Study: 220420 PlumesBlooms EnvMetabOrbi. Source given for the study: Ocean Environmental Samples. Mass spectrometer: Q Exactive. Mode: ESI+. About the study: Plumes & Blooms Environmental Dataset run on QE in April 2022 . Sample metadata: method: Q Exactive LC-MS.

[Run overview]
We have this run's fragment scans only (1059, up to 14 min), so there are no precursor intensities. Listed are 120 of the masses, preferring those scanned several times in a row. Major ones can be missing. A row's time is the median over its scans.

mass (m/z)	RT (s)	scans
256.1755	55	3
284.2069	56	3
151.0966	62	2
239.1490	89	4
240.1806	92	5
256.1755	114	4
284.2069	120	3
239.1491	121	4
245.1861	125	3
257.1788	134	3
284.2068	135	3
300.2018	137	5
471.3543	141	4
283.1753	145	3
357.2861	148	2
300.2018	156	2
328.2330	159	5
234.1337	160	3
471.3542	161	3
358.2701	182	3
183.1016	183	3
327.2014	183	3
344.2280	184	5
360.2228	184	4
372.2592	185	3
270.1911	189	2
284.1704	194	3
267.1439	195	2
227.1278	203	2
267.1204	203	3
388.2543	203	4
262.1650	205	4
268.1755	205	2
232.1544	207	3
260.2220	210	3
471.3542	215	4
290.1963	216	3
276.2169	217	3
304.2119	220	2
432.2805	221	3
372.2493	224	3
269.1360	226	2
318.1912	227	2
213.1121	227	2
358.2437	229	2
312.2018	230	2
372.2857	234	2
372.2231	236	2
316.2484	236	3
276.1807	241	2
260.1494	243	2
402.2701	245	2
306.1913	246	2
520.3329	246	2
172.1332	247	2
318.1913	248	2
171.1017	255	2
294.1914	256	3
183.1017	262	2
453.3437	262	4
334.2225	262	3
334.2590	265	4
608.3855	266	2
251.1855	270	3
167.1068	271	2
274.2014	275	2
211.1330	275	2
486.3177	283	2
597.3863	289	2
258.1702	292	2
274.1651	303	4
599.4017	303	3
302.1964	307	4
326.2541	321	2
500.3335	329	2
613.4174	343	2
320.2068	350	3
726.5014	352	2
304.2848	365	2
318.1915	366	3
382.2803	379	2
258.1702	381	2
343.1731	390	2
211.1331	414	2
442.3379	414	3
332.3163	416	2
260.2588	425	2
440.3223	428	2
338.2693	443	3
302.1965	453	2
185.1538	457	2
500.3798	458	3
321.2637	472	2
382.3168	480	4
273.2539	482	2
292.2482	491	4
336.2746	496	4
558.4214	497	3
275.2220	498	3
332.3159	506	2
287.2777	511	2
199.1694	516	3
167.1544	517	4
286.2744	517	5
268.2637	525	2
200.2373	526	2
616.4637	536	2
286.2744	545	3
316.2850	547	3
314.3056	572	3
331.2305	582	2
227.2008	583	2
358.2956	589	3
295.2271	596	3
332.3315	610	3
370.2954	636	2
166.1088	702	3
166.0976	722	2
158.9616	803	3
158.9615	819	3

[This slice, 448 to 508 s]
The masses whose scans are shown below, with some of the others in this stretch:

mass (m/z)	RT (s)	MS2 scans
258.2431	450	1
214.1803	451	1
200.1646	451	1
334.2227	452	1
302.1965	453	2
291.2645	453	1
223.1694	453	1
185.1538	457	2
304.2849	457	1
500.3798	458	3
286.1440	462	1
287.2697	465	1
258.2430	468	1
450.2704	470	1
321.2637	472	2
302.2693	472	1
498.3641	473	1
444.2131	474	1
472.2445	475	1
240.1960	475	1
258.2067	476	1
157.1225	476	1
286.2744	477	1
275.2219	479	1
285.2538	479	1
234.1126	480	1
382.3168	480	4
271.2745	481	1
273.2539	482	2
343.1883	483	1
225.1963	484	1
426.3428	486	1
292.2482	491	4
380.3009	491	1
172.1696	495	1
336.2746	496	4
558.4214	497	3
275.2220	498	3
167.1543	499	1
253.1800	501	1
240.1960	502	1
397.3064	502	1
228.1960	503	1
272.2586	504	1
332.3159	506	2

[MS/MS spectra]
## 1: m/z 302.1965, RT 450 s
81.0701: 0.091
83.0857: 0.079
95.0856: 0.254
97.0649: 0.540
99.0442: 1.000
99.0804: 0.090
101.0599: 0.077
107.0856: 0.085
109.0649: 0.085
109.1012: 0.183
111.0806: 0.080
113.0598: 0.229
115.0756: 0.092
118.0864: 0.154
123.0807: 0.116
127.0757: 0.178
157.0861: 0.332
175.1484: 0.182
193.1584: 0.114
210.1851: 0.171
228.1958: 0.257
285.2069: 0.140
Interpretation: Ion formula C15H28NO5+; adduct and structure open.
Peak assignments: m/z 228.1958 C13H26NO2+ (loss of C2H2O3); m/z 210.1851 C13H24NO+ (loss of C2H4O4); m/z 193.1584 C13H21O+; m/z 175.1484 C13H19+; m/z 157.0861 C8H13O3+; m/z 127.0757 C7H11O2+; m/z 123.0807 C8H11O+; m/z 115.0756 C6H11O2+; m/z 113.0598 C6H9O2+; m/z 111.0806 C7H11O+; m/z 109.1012 C8H13+; m/z 109.0649 C7H9O+; m/z 107.0856 C8H11+; m/z 101.0599 C5H9O2+; m/z 99.0804 C6H11O+; m/z 99.0442 C5H7O2+; m/z 97.0649 C6H9O+; m/z 95.0856 C7H11+; m/z 83.0857 C6H11+; m/z 81.0701 C6H9+

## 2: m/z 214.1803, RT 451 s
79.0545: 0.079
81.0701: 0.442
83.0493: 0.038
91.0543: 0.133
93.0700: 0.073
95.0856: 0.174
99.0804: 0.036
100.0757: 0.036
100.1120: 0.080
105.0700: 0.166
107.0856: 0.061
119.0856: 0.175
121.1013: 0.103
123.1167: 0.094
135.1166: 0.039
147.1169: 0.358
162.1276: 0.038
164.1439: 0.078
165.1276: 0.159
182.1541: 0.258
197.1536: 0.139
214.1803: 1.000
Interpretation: Ion formula C12H24NO2+; adduct and structure open.
Peak assignments: m/z 214.1803 precursor; m/z 197.1536 C12H21O2+ (loss of NH3); m/z 182.1541 C11H20NO+ (loss of CH4O); m/z 165.1276 C11H17O+; m/z 164.1439 C11H18N+; m/z 162.1276 C11H16N+; m/z 147.1169 C11H15+; m/z 135.1166 C10H15+; m/z 123.1167 C9H15+ (loss of C3H9NO2); m/z 121.1013 C9H13+; m/z 119.0856 C9H11+; m/z 107.0856 C8H11+; m/z 105.0700 C8H9+; m/z 100.1120 C6H14N+; m/z 100.0757 C5H10NO+; m/z 99.0804 C6H11O+; m/z 95.0856 C7H11+; m/z 93.0700 C7H9+; m/z 91.0543 C7H7+; m/z 83.0493 C5H7O+; m/z 81.0701 C6H9+; m/z 79.0545 C6H7+

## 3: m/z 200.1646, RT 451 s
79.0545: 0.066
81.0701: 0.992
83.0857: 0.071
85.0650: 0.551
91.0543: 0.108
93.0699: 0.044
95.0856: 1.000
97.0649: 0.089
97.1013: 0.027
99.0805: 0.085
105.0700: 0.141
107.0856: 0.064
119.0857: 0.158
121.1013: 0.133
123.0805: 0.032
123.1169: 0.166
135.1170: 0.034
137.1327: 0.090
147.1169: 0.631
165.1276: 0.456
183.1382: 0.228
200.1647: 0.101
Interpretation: Ion formula C11H22NO2+; adduct and structure open.
Peak assignments: m/z 200.1647 precursor; m/z 183.1382 C11H19O2+ (loss of NH3); m/z 165.1276 C11H17O+ (loss of H2O + NH3); m/z 147.1169 C11H15+ (loss of 2 H2O + NH3); m/z 137.1327 C10H17+ (loss of CH5NO2); m/z 123.1169 C9H15+ (loss of C2H7NO2); m/z 121.1013 C9H13+; m/z 119.0857 C9H11+; m/z 107.0856 C8H11+; m/z 105.0700 C8H9+; m/z 99.0805 C6H11O+; m/z 97.0649 C6H9O+; m/z 95.0856 C7H11+; m/z 93.0699 C7H9+; m/z 91.0543 C7H7+; m/z 85.0650 C5H9O+; m/z 83.0857 C6H11+; m/z 81.0701 C6H9+; m/z 79.0545 C6H7+

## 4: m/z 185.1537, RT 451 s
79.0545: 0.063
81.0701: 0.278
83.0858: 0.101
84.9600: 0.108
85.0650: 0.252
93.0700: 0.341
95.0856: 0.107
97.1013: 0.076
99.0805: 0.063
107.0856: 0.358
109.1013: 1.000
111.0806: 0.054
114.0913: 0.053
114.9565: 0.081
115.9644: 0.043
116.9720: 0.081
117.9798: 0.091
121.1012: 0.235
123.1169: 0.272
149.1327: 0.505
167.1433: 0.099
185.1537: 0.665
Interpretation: C11H21O2+; most likely C11H20O2 as [M+H]+. No structure assigned.
Peak assignments: m/z 185.1537 precursor; m/z 167.1433 C11H19O+ (loss of H2O); m/z 149.1327 C11H17+ (loss of 2 H2O); m/z 123.1169 C9H15+ (loss of C2H6O2); m/z 121.1012 C9H13+; m/z 111.0806 C7H11O+ (loss of C4H10O); m/z 109.1013 C8H13+ (loss of C3H8O2); m/z 107.0856 C8H11+; m/z 99.0805 C6H11O+ (loss of C5H10O); m/z 97.1013 C7H13+ (loss of C4H8O2); m/z 95.0856 C7H11+ (loss of C4H10O2); m/z 93.0700 C7H9+; m/z 85.0650 C5H9O+; m/z 83.0858 C6H11+; m/z 81.0701 C6H9+; m/z 79.0545 C6H7+

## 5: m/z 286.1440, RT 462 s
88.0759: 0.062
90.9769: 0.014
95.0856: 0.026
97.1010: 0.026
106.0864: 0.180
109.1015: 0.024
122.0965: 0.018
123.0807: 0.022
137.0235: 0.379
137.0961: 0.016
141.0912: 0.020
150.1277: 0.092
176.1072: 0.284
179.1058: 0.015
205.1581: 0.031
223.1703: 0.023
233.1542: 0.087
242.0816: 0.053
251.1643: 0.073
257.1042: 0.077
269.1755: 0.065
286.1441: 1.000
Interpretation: Tentatively [4-(diethylamino)phenyl]-(2,4-dihydroxyphenyl)methanone, CCN(CC)c1ccc(C(=O)c2ccc(O)cc2O)cc1 (C17H19NO3, [M+H]+). Class: Benzene and substituted derivatives.
Peak assignments: m/z 286.1441 precursor; m/z 257.1042 C15H15NO3+•; m/z 242.0816 C14H12NO3+ (loss of C3H8); m/z 176.1072 C11H14NO+; m/z 150.1277 C10H16N+; m/z 141.0912 C8H13O2+; m/z 137.0961 C9H13O+; m/z 137.0235 C7H5O3+; m/z 123.0807 C8H11O+; m/z 122.0965 C8H12N+; m/z 109.1015 C8H13+; m/z 106.0864 C4H12NO2+; m/z 97.1010 C7H13+; m/z 95.0856 C7H11+; m/z 88.0759 C4H10NO+
Chance of each structure for C17H19NO3 [M+H]+: [4-(diethylamino)phenyl]-(2,4-dihydroxyphenyl)methanone, CCN(CC)c1ccc(C(=O)c2ccc(O)cc2O)cc1, p=0.64; [4-(diethylamino)phenyl]-(2,3-dihydroxyphenyl)methanone, CCN(CC)c1ccc(C(=O)c2cccc(O)c2O)cc1, p=0.09; not listed, p=0.27

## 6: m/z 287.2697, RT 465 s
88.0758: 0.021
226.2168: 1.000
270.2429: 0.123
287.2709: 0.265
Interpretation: C16H35N2O2+; most likely C16H34N2O2 as [M+H]+. No structure assigned.
Peak assignments: m/z 287.2709 precursor; m/z 270.2429 C16H32NO2+ (loss of NH3); m/z 226.2168 C14H28NO+ (loss of C2H7NO)
Chance of each structure for C16H34N2O2 [M+H]+: N-[2-(2-hydroxyethylamino)ethyl]dodecanamide, CCCCCCCCCCCC(=O)NCCNCCO, p=0.47; N-(2-aminoethyl)-N-(2-hydroxyethyl)dodecanamide, CCCCCCCCCCCC(=O)N(CCN)CCO, p=0.05; not listed, p=0.48

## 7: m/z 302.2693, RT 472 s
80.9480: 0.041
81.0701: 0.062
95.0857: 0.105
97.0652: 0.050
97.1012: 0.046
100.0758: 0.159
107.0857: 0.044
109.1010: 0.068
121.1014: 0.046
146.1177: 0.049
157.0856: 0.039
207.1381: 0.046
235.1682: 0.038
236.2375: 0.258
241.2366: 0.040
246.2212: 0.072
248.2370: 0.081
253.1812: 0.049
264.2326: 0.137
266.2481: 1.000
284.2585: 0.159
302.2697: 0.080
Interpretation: C17H36NO3+; most likely C17H35NO3 as [M+H]+. No structure assigned.
Peak assignments: m/z 302.2697 precursor; m/z 284.2585 C17H34NO2+ (loss of H2O); m/z 266.2481 C17H32NO+ (loss of 2 H2O); m/z 248.2370 C17H30N+ (loss of 3 H2O); m/z 236.2375 C16H30N+; m/z 146.1177 C7H16NO2+; m/z 121.1014 C9H13+; m/z 109.1010 C8H13+; m/z 107.0857 C8H11+; m/z 100.0758 C5H10NO+; m/z 97.1012 C7H13+; m/z 97.0652 C6H9O+; m/z 95.0857 C7H11+; m/z 81.0701 C6H9+

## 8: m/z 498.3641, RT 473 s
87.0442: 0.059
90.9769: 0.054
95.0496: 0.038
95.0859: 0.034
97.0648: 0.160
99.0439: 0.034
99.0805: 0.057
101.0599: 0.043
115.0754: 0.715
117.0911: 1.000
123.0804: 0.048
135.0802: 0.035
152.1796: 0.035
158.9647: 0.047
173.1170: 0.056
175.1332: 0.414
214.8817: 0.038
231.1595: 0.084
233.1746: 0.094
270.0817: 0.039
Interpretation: C24H52NO9+; most likely C24H48O9 as [M+NH4]+. No structure assigned.
Peak assignments: m/z 233.1746 C12H25O4+; m/z 231.1595 C12H23O4+; m/z 175.1332 C9H19O3+; m/z 173.1170 C9H17O3+; m/z 123.0804 C8H11O+; m/z 117.0911 C6H13O2+; m/z 115.0754 C6H11O2+; m/z 101.0599 C5H9O2+; m/z 99.0805 C6H11O+; m/z 97.0648 C6H9O+; m/z 87.0442 C4H7O2+

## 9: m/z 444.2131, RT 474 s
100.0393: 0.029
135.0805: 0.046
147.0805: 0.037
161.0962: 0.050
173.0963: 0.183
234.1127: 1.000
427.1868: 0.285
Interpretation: Ion formula C23H30N3O6+; adduct and structure open.
Peak assignments: m/z 427.1868 C23H27N2O6+ (loss of NH3); m/z 234.1127 C13H16NO3+; m/z 173.0963 C12H13O+; m/z 161.0962 C11H13O+; m/z 135.0805 C9H11O+

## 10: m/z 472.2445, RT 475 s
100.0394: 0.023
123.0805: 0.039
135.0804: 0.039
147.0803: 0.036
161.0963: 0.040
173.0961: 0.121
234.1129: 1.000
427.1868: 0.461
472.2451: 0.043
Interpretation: C25H34N3O6+; most likely C25H33N3O6 as [M+H]+. No structure assigned.
Peak assignments: m/z 472.2451 precursor; m/z 427.1868 C23H27N2O6+ (loss of C2H7N); m/z 234.1129 C13H16NO3+; m/z 173.0961 C12H13O+

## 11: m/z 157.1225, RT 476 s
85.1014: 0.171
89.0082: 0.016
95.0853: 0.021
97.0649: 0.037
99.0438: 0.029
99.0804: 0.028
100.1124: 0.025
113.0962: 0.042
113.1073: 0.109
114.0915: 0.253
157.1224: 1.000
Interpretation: C9H17O2+; most likely C9H16O2 as [M+H]+. No structure assigned.

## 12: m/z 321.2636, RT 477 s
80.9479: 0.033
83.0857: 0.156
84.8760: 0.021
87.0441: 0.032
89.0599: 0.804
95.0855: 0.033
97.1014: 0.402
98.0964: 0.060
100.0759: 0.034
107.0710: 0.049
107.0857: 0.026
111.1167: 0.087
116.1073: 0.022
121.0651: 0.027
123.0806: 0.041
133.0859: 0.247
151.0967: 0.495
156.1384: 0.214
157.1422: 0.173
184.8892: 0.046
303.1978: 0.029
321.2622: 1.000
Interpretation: C17H37O5+; most likely C17H36O5 as [M+H]+. No structure assigned. Class: Organooxygen compounds.
Peak assignments: m/z 321.2622 precursor; m/z 151.0967 C6H15O4+; m/z 123.0806 C8H11O+; m/z 111.1167 C8H15+; m/z 107.0710 C4H11O3+; m/z 97.1014 C7H13+; m/z 95.0855 C7H11+; m/z 83.0857 C6H11+
Chance of each structure for C17H36O5 [M+H]+: 11-[2-[2-(2-hydroxyethoxy)ethoxy]ethoxy]undecan-1-ol, OCCCCCCCCCCCOCCOCCOCCO, p=0.06; 1-[2-[2-(2-hydroxyethoxy)ethoxy]ethoxy]undecan-2-ol, CCCCCCCCCC(O)COCCOCCOCCO, p=0.05; not listed, p=0.89

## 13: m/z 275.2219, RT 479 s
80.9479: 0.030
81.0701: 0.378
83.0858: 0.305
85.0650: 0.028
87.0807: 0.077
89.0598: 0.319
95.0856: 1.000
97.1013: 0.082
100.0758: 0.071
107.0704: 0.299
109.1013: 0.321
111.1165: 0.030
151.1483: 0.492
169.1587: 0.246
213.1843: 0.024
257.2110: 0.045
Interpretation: Ion formula C15H31O4+; adduct and structure open.
Peak assignments: m/z 257.2110 C15H29O3+ (loss of H2O); m/z 169.1587 C11H21O+; m/z 151.1483 C11H19+; m/z 109.1013 C8H13+; m/z 107.0704 C4H11O3+; m/z 97.1013 C7H13+; m/z 95.0856 C7H11+; m/z 87.0807 C5H11O+; m/z 83.0858 C6H11+; m/z 81.0701 C6H9+

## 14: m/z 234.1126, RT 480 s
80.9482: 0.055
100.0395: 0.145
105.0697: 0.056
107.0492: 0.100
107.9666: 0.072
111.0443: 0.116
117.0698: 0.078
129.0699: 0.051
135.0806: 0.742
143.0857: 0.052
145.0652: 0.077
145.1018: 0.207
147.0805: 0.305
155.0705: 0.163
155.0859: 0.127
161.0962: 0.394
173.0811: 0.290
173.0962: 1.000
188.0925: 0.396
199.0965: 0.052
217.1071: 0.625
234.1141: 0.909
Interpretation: Tentative composition C13H16NO3+. This spectrum alone may not be enough to confirm it.
Peak assignments: m/z 234.1141 precursor; m/z 173.0962 C12H13O+ (loss of CH3NO2); m/z 161.0962 C11H13O+ (loss of C2H3NO2); m/z 155.0859 C12H11+ (loss of CH5NO3); m/z 155.0705 C8H11O3+ (loss of C5H5N); m/z 147.0805 C10H11O+ (loss of C3H5NO2); m/z 145.1018 C11H13+ (loss of C2H3NO3); m/z 145.0652 C10H9O+ (loss of C3H7NO2); m/z 143.0857 C11H11+ (loss of C2H5NO3); m/z 135.0806 C9H11O+ (loss of C4H5NO2); m/z 129.0699 C10H9+; m/z 117.0698 C9H9+; m/z 111.0443 C6H7O2+; m/z 107.0492 C7H7O+; m/z 105.0697 C8H9+; m/z 100.0395 C4H6NO2+

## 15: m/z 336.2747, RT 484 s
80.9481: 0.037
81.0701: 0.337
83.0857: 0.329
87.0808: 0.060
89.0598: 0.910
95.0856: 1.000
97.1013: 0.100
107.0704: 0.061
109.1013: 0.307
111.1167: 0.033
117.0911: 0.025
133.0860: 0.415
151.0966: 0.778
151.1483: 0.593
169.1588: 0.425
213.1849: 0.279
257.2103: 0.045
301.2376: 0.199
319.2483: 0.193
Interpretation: C17H38NO5+; most likely C17H34O5 as [M+NH4]+. No structure assigned.
Peak assignments: m/z 319.2483 C17H35O5+ (loss of NH3); m/z 301.2376 C17H33O4+ (loss of H2O + NH3); m/z 169.1588 C11H21O+; m/z 151.1483 C11H19+; m/z 151.0966 C6H15O4+; m/z 109.1013 C8H13+; m/z 107.0704 C4H11O3+; m/z 97.1013 C7H13+; m/z 95.0856 C7H11+; m/z 87.0808 C5H11O+; m/z 83.0857 C6H11+; m/z 81.0701 C6H9+

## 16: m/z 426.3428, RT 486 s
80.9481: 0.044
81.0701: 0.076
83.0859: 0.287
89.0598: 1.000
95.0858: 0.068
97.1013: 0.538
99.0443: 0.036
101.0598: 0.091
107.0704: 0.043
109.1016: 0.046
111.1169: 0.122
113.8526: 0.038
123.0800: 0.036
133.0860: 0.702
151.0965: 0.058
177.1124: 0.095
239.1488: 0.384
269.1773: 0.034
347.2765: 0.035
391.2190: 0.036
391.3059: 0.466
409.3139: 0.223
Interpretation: C21H48NO7+; most likely C21H44O7 as [M+NH4]+. No structure assigned. Class: Organooxygen compounds.
Peak assignments: m/z 391.3059 C21H43O6+ (loss of H2O + NH3); m/z 239.1488 C10H23O6+; m/z 177.1124 C8H17O4+; m/z 151.0965 C6H15O4+; m/z 133.0860 C6H13O3+; m/z 111.1169 C8H15+; m/z 109.1016 C8H13+; m/z 107.0704 C4H11O3+; m/z 101.0598 C5H9O2+; m/z 97.1013 C7H13+; m/z 95.0858 C7H11+; m/z 89.0598 C4H9O2+; m/z 83.0859 C6H11+; m/z 81.0701 C6H9+
Chance of each structure for C21H44O7 [M+NH4]+: CCCCCCCCCC(O)COCCOCCOCCOCCOCCO, p=0.14; OCCCCCCCCCCCOCCOCCOCCOCCOCCO (in silico), p=0.09; not listed, p=0.77

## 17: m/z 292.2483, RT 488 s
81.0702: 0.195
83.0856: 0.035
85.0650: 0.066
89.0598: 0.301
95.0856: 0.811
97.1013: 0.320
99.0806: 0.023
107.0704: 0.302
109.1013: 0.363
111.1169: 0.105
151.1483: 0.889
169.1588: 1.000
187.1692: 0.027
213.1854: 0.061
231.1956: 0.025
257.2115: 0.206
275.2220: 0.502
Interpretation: C15H34NO4+; most likely C15H30O4 as [M+NH4]+. No structure assigned.
Peak assignments: m/z 275.2220 C15H31O4+ (loss of NH3); m/z 257.2115 C15H29O3+ (loss of H2O + NH3); m/z 213.1854 C13H25O2+; m/z 151.1483 C11H19+; m/z 111.1169 C8H15+; m/z 109.1013 C8H13+; m/z 107.0704 C4H11O3+; m/z 97.1013 C7H13+; m/z 95.0856 C7H11+; m/z 85.0650 C5H9O+; m/z 81.0702 C6H9+

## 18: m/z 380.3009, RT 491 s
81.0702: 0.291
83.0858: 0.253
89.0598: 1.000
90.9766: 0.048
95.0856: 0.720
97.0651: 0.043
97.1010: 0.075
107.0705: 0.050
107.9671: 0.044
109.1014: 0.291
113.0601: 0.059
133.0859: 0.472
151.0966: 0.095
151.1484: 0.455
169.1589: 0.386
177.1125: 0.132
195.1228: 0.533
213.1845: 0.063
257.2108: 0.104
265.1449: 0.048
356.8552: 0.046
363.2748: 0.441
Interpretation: C19H42NO6+; most likely C19H38O6 as [M+NH4]+. No structure assigned.
Peak assignments: m/z 363.2748 C19H39O6+ (loss of NH3); m/z 195.1228 C8H19O5+; m/z 177.1125 C8H17O4+; m/z 169.1589 C11H21O+; m/z 151.1484 C11H19+; m/z 151.0966 C6H15O4+; m/z 133.0859 C6H13O3+; m/z 113.0601 C6H9O2+; m/z 109.1014 C8H13+; m/z 107.0705 C4H11O3+; m/z 97.1010 C7H13+; m/z 97.0651 C6H9O+; m/z 95.0856 C7H11+; m/z 89.0598 C4H9O2+; m/z 83.0858 C6H11+; m/z 81.0702 C6H9+

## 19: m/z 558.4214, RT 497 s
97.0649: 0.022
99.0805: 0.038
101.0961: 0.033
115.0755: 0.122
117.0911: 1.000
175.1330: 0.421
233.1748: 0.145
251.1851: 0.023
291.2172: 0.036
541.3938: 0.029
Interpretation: Tentatively PPG (9), CC(O)COC(C)COC(C)COC(C)COC(C)COC(C)COC(C)COC(C)COC(C)CO (C27H56O10, [M+NH4]+).
Peak assignments: m/z 233.1748 C12H25O4+; m/z 175.1330 C9H19O3+; m/z 117.0911 C6H13O2+; m/z 115.0755 C6H11O2+
Chance of each structure for C27H56O10 [M+NH4]+: PPG (9), CC(O)COC(C)COC(C)COC(C)COC(C)COC(C)COC(C)COC(C)COC(C)CO, p=0.67; not listed, p=0.33

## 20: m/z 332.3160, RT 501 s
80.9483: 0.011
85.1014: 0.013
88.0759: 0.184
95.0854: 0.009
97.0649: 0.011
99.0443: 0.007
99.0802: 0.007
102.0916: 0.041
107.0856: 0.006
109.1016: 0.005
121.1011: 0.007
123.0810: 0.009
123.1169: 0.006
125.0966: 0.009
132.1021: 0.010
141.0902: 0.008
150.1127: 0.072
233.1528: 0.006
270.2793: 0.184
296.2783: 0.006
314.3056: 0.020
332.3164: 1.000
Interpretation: Ion formula C19H42NO3+; adduct and structure open.
Peak assignments: m/z 332.3164 precursor; m/z 314.3056 C19H40NO2+ (loss of H2O); m/z 270.2793 C17H36NO+ (loss of C2H6O2); m/z 150.1127 C6H16NO3+; m/z 141.0902 C8H13O2+; m/z 132.1021 C6H14NO2+; m/z 125.0966 C8H13O+; m/z 123.0810 C8H11O+; m/z 102.0916 C5H12NO+; m/z 97.0649 C6H9O+; m/z 95.0854 C7H11+; m/z 88.0759 C4H10NO+; m/z 85.1014 C6H13+

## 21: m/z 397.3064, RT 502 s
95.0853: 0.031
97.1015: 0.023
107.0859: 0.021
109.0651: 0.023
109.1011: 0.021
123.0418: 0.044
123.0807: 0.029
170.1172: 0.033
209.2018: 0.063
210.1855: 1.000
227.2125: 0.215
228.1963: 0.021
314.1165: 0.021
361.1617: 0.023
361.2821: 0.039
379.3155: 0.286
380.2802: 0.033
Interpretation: Ion formula C22H41N2O4+; adduct and structure open.
Peak assignments: m/z 227.2125 C13H27N2O+; m/z 210.1855 C13H24NO+; m/z 209.2018 C13H25N2+

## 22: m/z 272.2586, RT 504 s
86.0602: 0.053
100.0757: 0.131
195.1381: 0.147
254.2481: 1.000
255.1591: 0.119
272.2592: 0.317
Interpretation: C16H34NO2+; most likely C16H33NO2 as [M+H]+. No structure assigned.
Peak assignments: m/z 272.2592 precursor; m/z 254.2481 C16H32NO+ (loss of H2O); m/z 100.0757 C5H10NO+; m/z 86.0602 C4H8NO+
Chance of each structure for C16H33NO2 [M+H]+: CCCCCCCCCCCCN1CCOC(O)C1 (in silico), p=0.11; not listed, p=0.89

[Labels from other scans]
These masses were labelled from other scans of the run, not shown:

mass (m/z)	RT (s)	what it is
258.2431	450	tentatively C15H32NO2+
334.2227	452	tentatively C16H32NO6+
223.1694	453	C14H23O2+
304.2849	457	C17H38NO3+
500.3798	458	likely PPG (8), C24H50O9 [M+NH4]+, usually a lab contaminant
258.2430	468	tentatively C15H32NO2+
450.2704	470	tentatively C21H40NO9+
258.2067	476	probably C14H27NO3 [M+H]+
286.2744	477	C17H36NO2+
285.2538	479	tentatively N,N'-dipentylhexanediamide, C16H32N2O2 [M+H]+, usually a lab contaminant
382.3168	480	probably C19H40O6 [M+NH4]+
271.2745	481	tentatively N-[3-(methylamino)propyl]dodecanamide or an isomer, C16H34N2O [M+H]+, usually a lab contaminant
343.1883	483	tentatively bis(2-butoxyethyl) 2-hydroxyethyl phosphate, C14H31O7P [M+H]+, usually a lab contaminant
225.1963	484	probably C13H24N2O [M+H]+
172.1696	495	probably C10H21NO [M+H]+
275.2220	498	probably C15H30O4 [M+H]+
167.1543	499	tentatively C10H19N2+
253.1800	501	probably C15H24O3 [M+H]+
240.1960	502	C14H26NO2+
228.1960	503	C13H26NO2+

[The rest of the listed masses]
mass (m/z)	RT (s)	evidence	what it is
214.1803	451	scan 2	C12H24NO2+
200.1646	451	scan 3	C11H22NO2+
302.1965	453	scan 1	C15H28NO5+
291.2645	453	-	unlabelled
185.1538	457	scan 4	probably C11H20O2 [M+H]+
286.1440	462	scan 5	tentatively [4-(diethylamino)phenyl]-(2,4-dihydroxyphenyl)methanone, C17H19NO3 [M+H]+
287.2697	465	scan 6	probably C16H34N2O2 [M+H]+
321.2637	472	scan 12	probably C17H36O5 [M+H]+
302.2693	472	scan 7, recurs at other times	probably C17H35NO3 [M+H]+ (perhaps background, or a peak's tail)
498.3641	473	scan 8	probably C24H48O9 [M+NH4]+
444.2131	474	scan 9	C23H30N3O6+
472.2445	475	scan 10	probably C25H33N3O6 [M+H]+
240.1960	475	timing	probably [M+H-H2O]+ of the molecule that gives 258.2067 (C14H27NO3)
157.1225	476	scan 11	probably C9H16O2 [M+H]+
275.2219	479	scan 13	C15H31O4+
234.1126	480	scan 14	tentatively C13H16NO3+
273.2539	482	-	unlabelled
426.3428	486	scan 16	probably C21H44O7 [M+NH4]+
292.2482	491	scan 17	probably C15H30O4 [M+NH4]+
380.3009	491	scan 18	probably C19H38O6 [M+NH4]+
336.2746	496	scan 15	probably C17H34O5 [M+NH4]+
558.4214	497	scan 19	tentatively PPG (9), C27H56O10 [M+NH4]+, usually a lab contaminant
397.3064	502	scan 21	C22H41N2O4+
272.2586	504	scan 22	probably C16H33NO2 [M+H]+
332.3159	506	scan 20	C19H42NO3+

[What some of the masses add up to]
- At 476 s, 2 masses probably come from one molecule, C14H27NO3: 258.2067 [M+H]+ and 240.1960 [M+H-H2O]+.